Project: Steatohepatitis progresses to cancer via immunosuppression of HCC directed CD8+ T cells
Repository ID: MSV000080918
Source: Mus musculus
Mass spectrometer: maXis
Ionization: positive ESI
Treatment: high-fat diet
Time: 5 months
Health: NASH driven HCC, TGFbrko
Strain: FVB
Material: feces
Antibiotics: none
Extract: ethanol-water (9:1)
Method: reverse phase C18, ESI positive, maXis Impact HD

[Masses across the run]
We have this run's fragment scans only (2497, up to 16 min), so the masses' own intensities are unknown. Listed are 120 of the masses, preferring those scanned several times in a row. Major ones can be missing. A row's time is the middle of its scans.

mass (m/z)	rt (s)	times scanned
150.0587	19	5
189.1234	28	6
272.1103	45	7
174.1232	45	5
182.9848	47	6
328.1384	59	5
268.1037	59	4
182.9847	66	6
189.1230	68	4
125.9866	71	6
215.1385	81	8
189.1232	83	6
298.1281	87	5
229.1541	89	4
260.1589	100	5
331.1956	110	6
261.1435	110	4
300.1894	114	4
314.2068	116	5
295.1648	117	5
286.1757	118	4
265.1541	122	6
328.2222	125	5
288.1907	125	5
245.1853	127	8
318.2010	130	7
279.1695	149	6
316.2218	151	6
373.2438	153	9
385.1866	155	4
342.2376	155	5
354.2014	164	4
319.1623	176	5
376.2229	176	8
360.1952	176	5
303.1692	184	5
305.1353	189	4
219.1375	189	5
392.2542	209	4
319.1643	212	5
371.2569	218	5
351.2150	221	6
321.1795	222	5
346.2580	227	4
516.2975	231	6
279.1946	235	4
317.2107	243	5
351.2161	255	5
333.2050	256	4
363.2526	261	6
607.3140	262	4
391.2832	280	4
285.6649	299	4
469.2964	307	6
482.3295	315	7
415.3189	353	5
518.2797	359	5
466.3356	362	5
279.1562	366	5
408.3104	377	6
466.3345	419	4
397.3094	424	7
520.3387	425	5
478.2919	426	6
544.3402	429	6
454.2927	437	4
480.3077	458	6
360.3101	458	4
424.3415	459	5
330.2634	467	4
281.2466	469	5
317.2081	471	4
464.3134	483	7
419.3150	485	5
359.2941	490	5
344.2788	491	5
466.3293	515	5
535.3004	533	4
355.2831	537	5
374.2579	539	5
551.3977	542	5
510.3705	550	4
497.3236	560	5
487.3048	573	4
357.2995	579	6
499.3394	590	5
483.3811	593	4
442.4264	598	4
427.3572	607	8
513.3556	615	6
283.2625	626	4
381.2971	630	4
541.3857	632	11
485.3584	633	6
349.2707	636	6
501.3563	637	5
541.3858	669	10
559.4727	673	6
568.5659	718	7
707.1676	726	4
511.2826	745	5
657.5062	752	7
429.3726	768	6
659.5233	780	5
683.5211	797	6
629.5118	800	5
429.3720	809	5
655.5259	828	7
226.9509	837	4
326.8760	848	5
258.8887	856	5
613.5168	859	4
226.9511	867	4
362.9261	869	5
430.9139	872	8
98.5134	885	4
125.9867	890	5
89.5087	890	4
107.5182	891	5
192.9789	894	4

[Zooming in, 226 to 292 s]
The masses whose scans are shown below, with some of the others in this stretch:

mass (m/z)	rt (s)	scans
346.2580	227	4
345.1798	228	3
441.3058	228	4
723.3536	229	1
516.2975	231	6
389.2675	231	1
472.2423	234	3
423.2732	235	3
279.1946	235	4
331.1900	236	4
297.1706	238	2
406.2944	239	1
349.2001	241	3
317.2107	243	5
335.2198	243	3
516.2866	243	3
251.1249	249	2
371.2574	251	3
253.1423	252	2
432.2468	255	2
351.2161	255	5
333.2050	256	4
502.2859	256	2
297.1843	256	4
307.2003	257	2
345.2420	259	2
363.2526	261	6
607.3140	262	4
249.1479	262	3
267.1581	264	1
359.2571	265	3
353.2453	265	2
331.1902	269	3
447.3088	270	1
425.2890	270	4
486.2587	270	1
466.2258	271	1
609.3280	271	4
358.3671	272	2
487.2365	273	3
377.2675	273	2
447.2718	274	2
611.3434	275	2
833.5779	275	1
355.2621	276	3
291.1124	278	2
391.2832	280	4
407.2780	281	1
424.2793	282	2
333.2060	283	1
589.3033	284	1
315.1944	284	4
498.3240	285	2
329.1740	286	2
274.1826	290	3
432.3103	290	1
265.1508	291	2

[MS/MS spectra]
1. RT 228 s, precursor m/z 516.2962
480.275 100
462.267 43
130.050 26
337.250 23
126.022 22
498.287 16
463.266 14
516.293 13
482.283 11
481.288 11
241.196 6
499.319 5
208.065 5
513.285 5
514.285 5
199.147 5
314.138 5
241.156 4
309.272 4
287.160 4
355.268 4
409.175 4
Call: C26H45NO7S, [M+H]+: taurohyocholic acid or an isomer (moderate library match). CC(CCC(=O)NCCS(=O)(=O)O)C1CCC2C3C(O)C(O)C4CC(O)CCC4(C)C3CCC12C.
Fragment ions: 126.022 C2H8NO3S+ | 355.268 C21H39O2S+ | 462.267 C26H40NO4S+ (3 H2O lost) | 480.275 C26H42NO5S+ (2 H2O lost) | 498.287 C26H44NO6S+ (H2O lost) | 516.293 C26H46NO7S+ precursor

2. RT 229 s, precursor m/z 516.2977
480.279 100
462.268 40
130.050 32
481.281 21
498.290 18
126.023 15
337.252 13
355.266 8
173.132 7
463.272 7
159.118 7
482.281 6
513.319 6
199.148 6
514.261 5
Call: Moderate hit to taurohyocholic acid, O=S(=O)(O)CCNC(=O)CCC(C)C1CCC2C3C(O)C(O)C4CC(O)CCC4(C)C3CCC12C; C26H45NO7S as [M+H]+. The formula is firmer than the structure. Compound class: Lipids and lipid-like molecules > Steroids and steroid derivatives.
Fragment ions: 126.023 C2H8NO3S+ | 337.252 C24H33O+ | 355.266 C21H39O2S+ | 462.268 C26H40NO4S+ (3 H2O lost) | 480.279 C26H42NO5S+ (2 H2O lost) | 498.290 C26H44NO6S+ (H2O lost)

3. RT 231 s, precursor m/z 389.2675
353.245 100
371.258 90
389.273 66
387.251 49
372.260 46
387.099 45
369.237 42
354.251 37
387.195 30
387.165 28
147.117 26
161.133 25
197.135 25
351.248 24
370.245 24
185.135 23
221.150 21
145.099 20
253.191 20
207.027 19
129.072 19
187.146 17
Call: Neutral losses: H2O to 371.258. Low-mass fragments fit 161.133 C12H17+, 147.117 C11H15+. Formula: undetermined. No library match.

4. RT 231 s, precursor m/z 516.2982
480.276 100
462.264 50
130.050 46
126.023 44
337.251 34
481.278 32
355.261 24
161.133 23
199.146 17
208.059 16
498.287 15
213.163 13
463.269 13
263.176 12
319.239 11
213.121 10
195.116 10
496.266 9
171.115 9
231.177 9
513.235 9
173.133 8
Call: [M+H]+ of C26H45NO7S; best candidate, uncertain: taurohyocholic acid, CC(CCC(=O)NCCS(=O)(=O)O)C1CCC2C3C(O)C(O)C4CC(O)CCC4(C)C3CCC12C. Confidence 0.53.
Fragment ions: 130.050 C5H8NO3+ | 161.133 C12H17+ | 173.133 C13H17+ | 195.116 C15H15+ | 231.177 C13H27OS+ | 337.251 C24H33O+ | 355.261 C24H35O2+ | 480.276 C26H42NO5S+ (2 H2O lost) | 498.287 C26H44NO6S+ (H2O lost)
Candidates for C26H45NO7S [M+H]+, with the chance of each: taurohyocholic acid, CC(CCC(=O)NCCS(=O)(=O)O)C1CCC2C3C(O)C(O)C4CC(O)CCC4(C)C3CCC12C: 0.53 | CC(CCC(=O)NCCS(=O)(=O)O)C1CCC2C3CC(O)C4CC(O)CCC4(C)C3CC(O)C12C: 0.07 | CC(CCC(=O)NCCS(=O)(=O)O)C1CCC2C3(O)CCC4CC(O)CCC4(C)C3CC(O)C12C: 0.05 | other: 0.35

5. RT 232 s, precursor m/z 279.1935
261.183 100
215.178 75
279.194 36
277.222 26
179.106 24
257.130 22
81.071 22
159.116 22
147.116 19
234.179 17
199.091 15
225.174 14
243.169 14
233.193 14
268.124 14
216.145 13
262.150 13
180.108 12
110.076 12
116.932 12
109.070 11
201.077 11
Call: The ion is C17H27O3+. A better scan would help confirm this.

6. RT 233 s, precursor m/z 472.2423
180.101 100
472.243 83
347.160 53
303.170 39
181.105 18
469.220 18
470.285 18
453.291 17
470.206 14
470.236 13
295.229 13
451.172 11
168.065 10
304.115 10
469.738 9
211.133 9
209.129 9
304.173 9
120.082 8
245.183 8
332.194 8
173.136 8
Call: Low-mass fragments fit 120.082 C8H10N+. Formula: undetermined. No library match.

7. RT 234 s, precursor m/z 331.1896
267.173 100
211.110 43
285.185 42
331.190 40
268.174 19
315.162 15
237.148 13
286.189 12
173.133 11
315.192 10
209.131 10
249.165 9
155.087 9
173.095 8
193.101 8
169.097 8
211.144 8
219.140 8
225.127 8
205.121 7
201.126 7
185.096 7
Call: The ion is C20H27O4+. A better scan would help confirm this. Confidence 0.98.
Fragment ions: 155.087 C12H11+ | 173.133 C13H17+ | 185.096 C13H13O+ | 225.127 C16H17O+ | 237.148 C14H21O3+ (C6H6O lost) | 249.165 C19H21+ | 267.173 C19H23O+ (CH2O2 + H2O lost) | 285.185 C19H25O2+ (CH2O2 lost) | 331.190 C20H27O4+ precursor

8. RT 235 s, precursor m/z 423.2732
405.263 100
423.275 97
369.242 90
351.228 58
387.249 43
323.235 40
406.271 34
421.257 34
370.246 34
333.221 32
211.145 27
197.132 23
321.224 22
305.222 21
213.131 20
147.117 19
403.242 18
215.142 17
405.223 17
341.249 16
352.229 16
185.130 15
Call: The ion is C24H39O6+. A better scan would help confirm this.

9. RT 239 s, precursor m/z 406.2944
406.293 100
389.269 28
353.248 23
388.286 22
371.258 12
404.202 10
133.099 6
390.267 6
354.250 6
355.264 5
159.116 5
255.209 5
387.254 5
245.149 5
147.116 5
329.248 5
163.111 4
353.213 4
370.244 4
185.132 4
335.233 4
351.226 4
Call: The ion is C24H40NO4+. Confidence 1.00. Likely class: Steroids and steroid derivatives.
Fragment ions: 147.116 C11H15+ | 163.111 C11H15O+ | 185.132 C14H17+ | 255.209 C19H27+ | 329.248 C22H33O2+ (C2H7NO2 lost) | 353.248 C24H33O2+ (2 H2O + NH3 lost) | 371.258 C24H35O3+ (H2O + NH3 lost) | 388.286 C24H38NO3+ (H2O lost) | 389.269 C24H37O4+ (NH3 lost) | 390.267 C23H36NO4+ (CH4 lost) | 406.293 C24H40NO4+ precursor

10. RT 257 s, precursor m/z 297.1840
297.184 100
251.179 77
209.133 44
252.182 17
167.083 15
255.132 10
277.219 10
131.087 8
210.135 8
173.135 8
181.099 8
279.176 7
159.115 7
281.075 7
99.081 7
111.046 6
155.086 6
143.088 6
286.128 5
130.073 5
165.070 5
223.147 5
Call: The ion is C20H25O2+. Confidence 0.96.
Fragment ions: 99.081 C6H11O+ | 155.086 C12H11+ | 165.070 C13H9+ | 209.133 C16H17+ (C4H8O2 lost) | 251.179 C19H23+ (CH2O2 lost) | 279.176 C20H23O+ (H2O lost) | 297.184 C20H25O2+ precursor

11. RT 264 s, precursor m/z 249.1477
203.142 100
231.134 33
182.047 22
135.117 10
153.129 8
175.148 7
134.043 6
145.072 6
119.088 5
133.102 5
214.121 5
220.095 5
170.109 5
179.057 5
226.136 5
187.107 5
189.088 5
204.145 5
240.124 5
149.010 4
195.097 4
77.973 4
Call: The ion is C15H21O3+. Confidence 1.00.
Fragment ions: 133.102 C10H13+ | 135.117 C10H15+ | 175.148 C13H19+ (C2H2O3 lost) | 203.142 C14H19O+ (CH2O2 lost)

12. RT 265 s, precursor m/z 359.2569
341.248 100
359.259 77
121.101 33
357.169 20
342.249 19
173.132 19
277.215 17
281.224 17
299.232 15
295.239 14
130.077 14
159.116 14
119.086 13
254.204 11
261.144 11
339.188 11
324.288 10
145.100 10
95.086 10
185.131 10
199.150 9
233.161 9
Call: The ion is C23H35O3+. Confidence 0.99.
Fragment ions: 95.086 C7H11+ | 119.086 C9H11+ | 121.101 C9H13+ | 173.132 C13H17+ | 254.204 C19H26+• | 341.248 C23H33O2+ (H2O lost) | 359.259 C23H35O3+ precursor
Candidates for C23H38O5 [M+H-2H2O]+, with the chance of each: Norcholic acid, CC(CC(=O)O)C1CCC2C3C(O)CC4CC(O)CCC4(C)C3CC(O)C12C: 0.20 | other: 0.80

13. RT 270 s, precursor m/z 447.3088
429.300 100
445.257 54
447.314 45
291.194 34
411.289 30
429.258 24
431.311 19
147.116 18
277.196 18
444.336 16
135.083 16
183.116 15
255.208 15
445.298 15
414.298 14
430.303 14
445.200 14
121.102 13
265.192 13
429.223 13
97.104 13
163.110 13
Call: Best ion formula, uncertain: C27H43O5+.

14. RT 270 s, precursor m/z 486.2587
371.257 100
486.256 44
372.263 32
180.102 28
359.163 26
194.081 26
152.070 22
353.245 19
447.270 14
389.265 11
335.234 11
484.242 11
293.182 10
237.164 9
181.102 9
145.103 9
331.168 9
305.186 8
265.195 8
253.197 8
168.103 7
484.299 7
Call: Low-mass fragments fit 168.103 C9H14NO2+. Formula: undetermined. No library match.

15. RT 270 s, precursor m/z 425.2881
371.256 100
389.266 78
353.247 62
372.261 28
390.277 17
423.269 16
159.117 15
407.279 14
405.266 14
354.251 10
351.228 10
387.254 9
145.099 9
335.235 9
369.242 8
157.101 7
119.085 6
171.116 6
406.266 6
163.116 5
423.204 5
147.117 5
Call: Likely formula C24H40O6 ([M+H]+, ion C24H41O6+). Confidence 0.97. Likely class: Steroids and steroid derivatives.
Fragment ions: 119.085 C9H11+ | 147.117 C11H15+ | 157.101 C12H13+ | 159.117 C12H15+ | 335.235 C24H31O+ | 353.247 C24H33O2+ | 371.256 C24H35O3+ (3 H2O lost) | 390.277 C24H38O4+• | 407.279 C24H39O5+ (H2O lost)

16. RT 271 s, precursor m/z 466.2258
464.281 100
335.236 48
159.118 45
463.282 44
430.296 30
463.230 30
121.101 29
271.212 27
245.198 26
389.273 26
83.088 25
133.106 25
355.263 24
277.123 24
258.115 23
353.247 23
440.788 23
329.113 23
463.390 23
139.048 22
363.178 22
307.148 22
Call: Low-mass fragments fit 159.118 C12H15+, 121.101 C9H13+. Formula: undetermined. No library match.

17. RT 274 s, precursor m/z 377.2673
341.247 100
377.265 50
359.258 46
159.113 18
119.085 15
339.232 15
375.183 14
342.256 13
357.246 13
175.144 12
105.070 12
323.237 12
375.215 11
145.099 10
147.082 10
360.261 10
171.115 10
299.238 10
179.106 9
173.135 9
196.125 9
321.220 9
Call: The ion is C23H37O4+. Confidence 0.98. Likely class: Steroids and steroid derivatives.
Fragment ions: 105.070 C8H9+ | 119.085 C9H11+ | 179.106 C11H15O2+ | 299.238 C21H31O+ (C2H6O3 lost) | 323.237 C23H31O+ (3 H2O lost) | 341.247 C23H33O2+ (2 H2O lost) | 342.256 C23H34O2+• | 359.258 C23H35O3+ (H2O lost) | 377.265 C23H37O4+ precursor

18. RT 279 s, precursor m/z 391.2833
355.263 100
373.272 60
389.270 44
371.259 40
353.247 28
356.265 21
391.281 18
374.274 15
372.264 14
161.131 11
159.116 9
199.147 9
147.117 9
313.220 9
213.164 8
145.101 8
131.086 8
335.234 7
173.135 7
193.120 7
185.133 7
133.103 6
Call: The ion is C24H39O4+. Confidence 1.00. Likely class: Steroids and steroid derivatives.
Fragment ions: 131.086 C10H11+ | 145.101 C11H13+ | 147.117 C11H15+ | 159.116 C12H15+ | 185.133 C14H17+ | 199.147 C15H19+ | 213.164 C16H21+ | 355.263 C24H35O2+ (2 H2O lost) | 373.272 C24H37O3+ (H2O lost) | 391.281 C24H39O4+ precursor

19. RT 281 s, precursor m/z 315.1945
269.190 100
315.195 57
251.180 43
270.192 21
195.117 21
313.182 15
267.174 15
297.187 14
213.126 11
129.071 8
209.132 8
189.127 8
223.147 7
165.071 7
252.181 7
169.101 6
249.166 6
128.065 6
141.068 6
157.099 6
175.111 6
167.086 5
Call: The ion is C20H27O3+. Confidence 1.00. Likely class: Prenol lipids.
Fragment ions: 129.071 C10H9+ | 165.071 C13H9+ | 167.086 C13H11+ | 169.101 C13H13+ | 175.111 C12H15O+ | 189.127 C13H17O+ | 195.117 C15H15+ | 209.132 C16H17+ | 223.147 C17H19+ (C3H8O3 lost) | 251.180 C19H23+ (CH2O2 + H2O lost) | 267.174 C19H23O+ (CH4O2 lost) | 269.190 C19H25O+ (CH2O2 lost) | 297.187 C20H25O2+ (H2O lost) | 315.195 C20H27O3+ precursor

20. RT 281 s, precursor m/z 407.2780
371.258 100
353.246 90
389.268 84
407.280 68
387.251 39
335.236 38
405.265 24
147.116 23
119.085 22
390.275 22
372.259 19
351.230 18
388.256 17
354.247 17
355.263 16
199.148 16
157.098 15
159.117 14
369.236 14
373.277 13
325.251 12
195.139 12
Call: The ion is C24H39O5+. Confidence 1.00.
Fragment ions: 119.085 C9H11+ | 147.116 C11H15+ | 159.117 C12H15+ | 195.139 C12H19O2+ | 199.148 C15H19+ | 335.236 C24H31O+ | 353.246 C24H33O2+ (3 H2O lost) | 371.258 C24H35O3+ (2 H2O lost) | 389.268 C24H37O4+ (H2O lost) | 390.275 C24H38O4+• | 407.280 C24H39O5+ precursor

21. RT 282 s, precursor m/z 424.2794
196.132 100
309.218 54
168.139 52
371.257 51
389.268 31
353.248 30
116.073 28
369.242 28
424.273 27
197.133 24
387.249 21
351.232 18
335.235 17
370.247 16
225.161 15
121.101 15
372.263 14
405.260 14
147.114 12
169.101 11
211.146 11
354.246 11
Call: Likely formula C22H37N3O5 ([M+H]+, ion C22H38N3O5+). Confidence 0.93.
Fragment ions: 121.101 C9H13+ | 168.139 C10H18NO+ | 169.101 C13H13+ | 196.132 C11H18NO2+ | 225.161 C12H21N2O2+ | 309.218 C17H29N2O3+ | 351.232 C22H29N3O+• | 353.248 C22H31N3O+• | 369.242 C22H31N3O2+• | 370.247 C22H32N3O2+ (3 H2O lost) | 389.268 C22H35N3O3+• | 405.260 C22H35N3O4+•

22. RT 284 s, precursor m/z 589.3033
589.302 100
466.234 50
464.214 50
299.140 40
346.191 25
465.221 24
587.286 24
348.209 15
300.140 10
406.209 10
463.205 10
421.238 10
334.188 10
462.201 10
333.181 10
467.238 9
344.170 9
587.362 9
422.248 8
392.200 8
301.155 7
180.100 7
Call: Likely formula C33H40N4O6 ([M+H]+, ion C33H41N4O6+). Confidence 0.92. Likely class: Tetrapyrroles and derivatives.
Fragment ions: 299.140 C17H19N2O3+ | 300.140 C21H18NO+ | 301.155 C17H21N2O3+ | 333.181 C18H25N2O4+ | 334.188 C18H26N2O4+• | 344.170 C14H24N4O6+• | 346.191 C22H24N3O+ | 392.200 C28H26NO+ | 406.209 C21H30N2O6+• | 422.248 C30H32NO+ | 462.201 C26H28N3O5+ | 466.234 C26H32N3O5+ | 589.302 C33H41N4O6+ precursor

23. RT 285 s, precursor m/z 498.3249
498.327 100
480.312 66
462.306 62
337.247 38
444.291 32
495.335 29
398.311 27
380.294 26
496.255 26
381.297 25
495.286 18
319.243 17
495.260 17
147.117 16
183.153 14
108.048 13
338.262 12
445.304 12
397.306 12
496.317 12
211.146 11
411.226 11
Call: The ion is C27H48NO5S+. Confidence 0.92. Likely class: Steroids and steroid derivatives.
Fragment ions: 108.048 C3H10NOS+ | 147.117 C11H15+ | 319.243 C24H31+ | 380.294 C26H38NO+ | 398.311 C23H44NO2S+ | 445.304 C27H43NO2S+• | 462.306 C27H44NO3S+ (2 H2O lost) | 480.312 C27H46NO4S+ (H2O lost) | 498.327 C27H48NO5S+ precursor
Candidates for C27H47NO5S [M+H]+, with the chance of each: CC(CCC(=O)NCCS(C)=O)C1CCC2C3C(O)CC4CC(O)CCC4(C)C3CC(O)C12C: 0.19 | CC(CCC(=O)NCCS(C)(=O)=O)C1CCC2C3C(O)CC4CC(O)CCC4(C)C3CCC12C: 0.11 | CC(CCC(=O)NCCS(C)(=O)=O)C1CCC2C3CCC4CC(O)CCC4(C)C3CC(O)C12C: 0.08 | other: 0.62

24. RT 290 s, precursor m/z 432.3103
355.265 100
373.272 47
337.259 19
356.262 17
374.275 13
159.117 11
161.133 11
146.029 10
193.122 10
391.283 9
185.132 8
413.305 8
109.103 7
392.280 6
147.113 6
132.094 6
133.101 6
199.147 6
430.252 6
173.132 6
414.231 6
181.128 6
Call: The ion is C26H42NO4+. Confidence 0.95.
Fragment ions: 133.101 C10H13+ | 159.117 C12H15+ | 161.133 C12H17+ | 173.132 C13H17+ | 185.132 C14H17+ | 193.122 C12H17O2+ | 355.265 C24H35O2+ (C2H7NO2 lost) | 373.272 C24H37O3+ (C2H5NO lost) | 391.283 C24H39O4+ (C2H3N lost) | 392.280 C23H38NO4+ (C3H4 lost)

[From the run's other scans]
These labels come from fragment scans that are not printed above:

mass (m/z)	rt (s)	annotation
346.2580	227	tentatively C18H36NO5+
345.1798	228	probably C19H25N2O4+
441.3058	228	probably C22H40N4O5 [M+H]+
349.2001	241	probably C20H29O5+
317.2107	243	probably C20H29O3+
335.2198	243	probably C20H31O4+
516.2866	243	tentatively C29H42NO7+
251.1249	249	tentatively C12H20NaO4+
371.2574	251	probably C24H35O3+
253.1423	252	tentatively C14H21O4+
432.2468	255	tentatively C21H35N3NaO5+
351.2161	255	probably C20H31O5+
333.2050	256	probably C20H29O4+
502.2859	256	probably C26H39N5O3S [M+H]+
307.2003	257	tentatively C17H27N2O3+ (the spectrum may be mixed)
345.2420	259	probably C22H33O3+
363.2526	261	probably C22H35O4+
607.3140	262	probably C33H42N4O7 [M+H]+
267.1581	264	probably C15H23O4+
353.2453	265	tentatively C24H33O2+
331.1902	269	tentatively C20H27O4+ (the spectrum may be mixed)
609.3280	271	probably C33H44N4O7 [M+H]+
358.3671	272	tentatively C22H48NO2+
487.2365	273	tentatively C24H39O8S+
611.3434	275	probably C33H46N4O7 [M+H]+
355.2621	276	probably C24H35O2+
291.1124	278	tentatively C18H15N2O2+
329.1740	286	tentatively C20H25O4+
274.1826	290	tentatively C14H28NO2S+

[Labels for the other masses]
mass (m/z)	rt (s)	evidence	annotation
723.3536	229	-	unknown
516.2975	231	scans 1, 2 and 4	tentatively taurohyocholic acid or an isomer, C26H45NO7S [M+H]+
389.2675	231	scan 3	unknown
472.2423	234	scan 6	unknown
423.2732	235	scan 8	probably C24H39O6+
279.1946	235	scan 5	probably C17H27O3+
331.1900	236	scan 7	probably C20H27O4+
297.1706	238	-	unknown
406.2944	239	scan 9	C24H40NO4+
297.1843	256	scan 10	C20H25O2+
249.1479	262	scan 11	C15H21O3+
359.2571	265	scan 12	C23H35O3+
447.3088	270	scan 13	tentatively C27H43O5+
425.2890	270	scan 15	probably C24H40O6 [M+H]+
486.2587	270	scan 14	unknown
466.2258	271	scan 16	unknown
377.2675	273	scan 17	C23H37O4+
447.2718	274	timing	probably [M+Na]+ of the molecule that gives 425.2890 (C24H40O6)
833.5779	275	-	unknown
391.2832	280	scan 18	C24H39O4+
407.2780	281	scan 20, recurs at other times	C24H39O5+ (perhaps background, or a peak's tail)
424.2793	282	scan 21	probably C22H37N3O5 [M+H]+
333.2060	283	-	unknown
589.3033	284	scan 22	probably C33H40N4O6 [M+H]+
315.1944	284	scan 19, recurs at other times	C20H27O3+ (perhaps background, or a peak's tail)
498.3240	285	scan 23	C27H48NO5S+
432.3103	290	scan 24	C26H42NO4+
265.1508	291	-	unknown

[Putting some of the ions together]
- At 270 s, 2 masses probably come from one molecule, C24H40O6: 425.2890 [M+H]+ and 447.2718 [M+Na]+.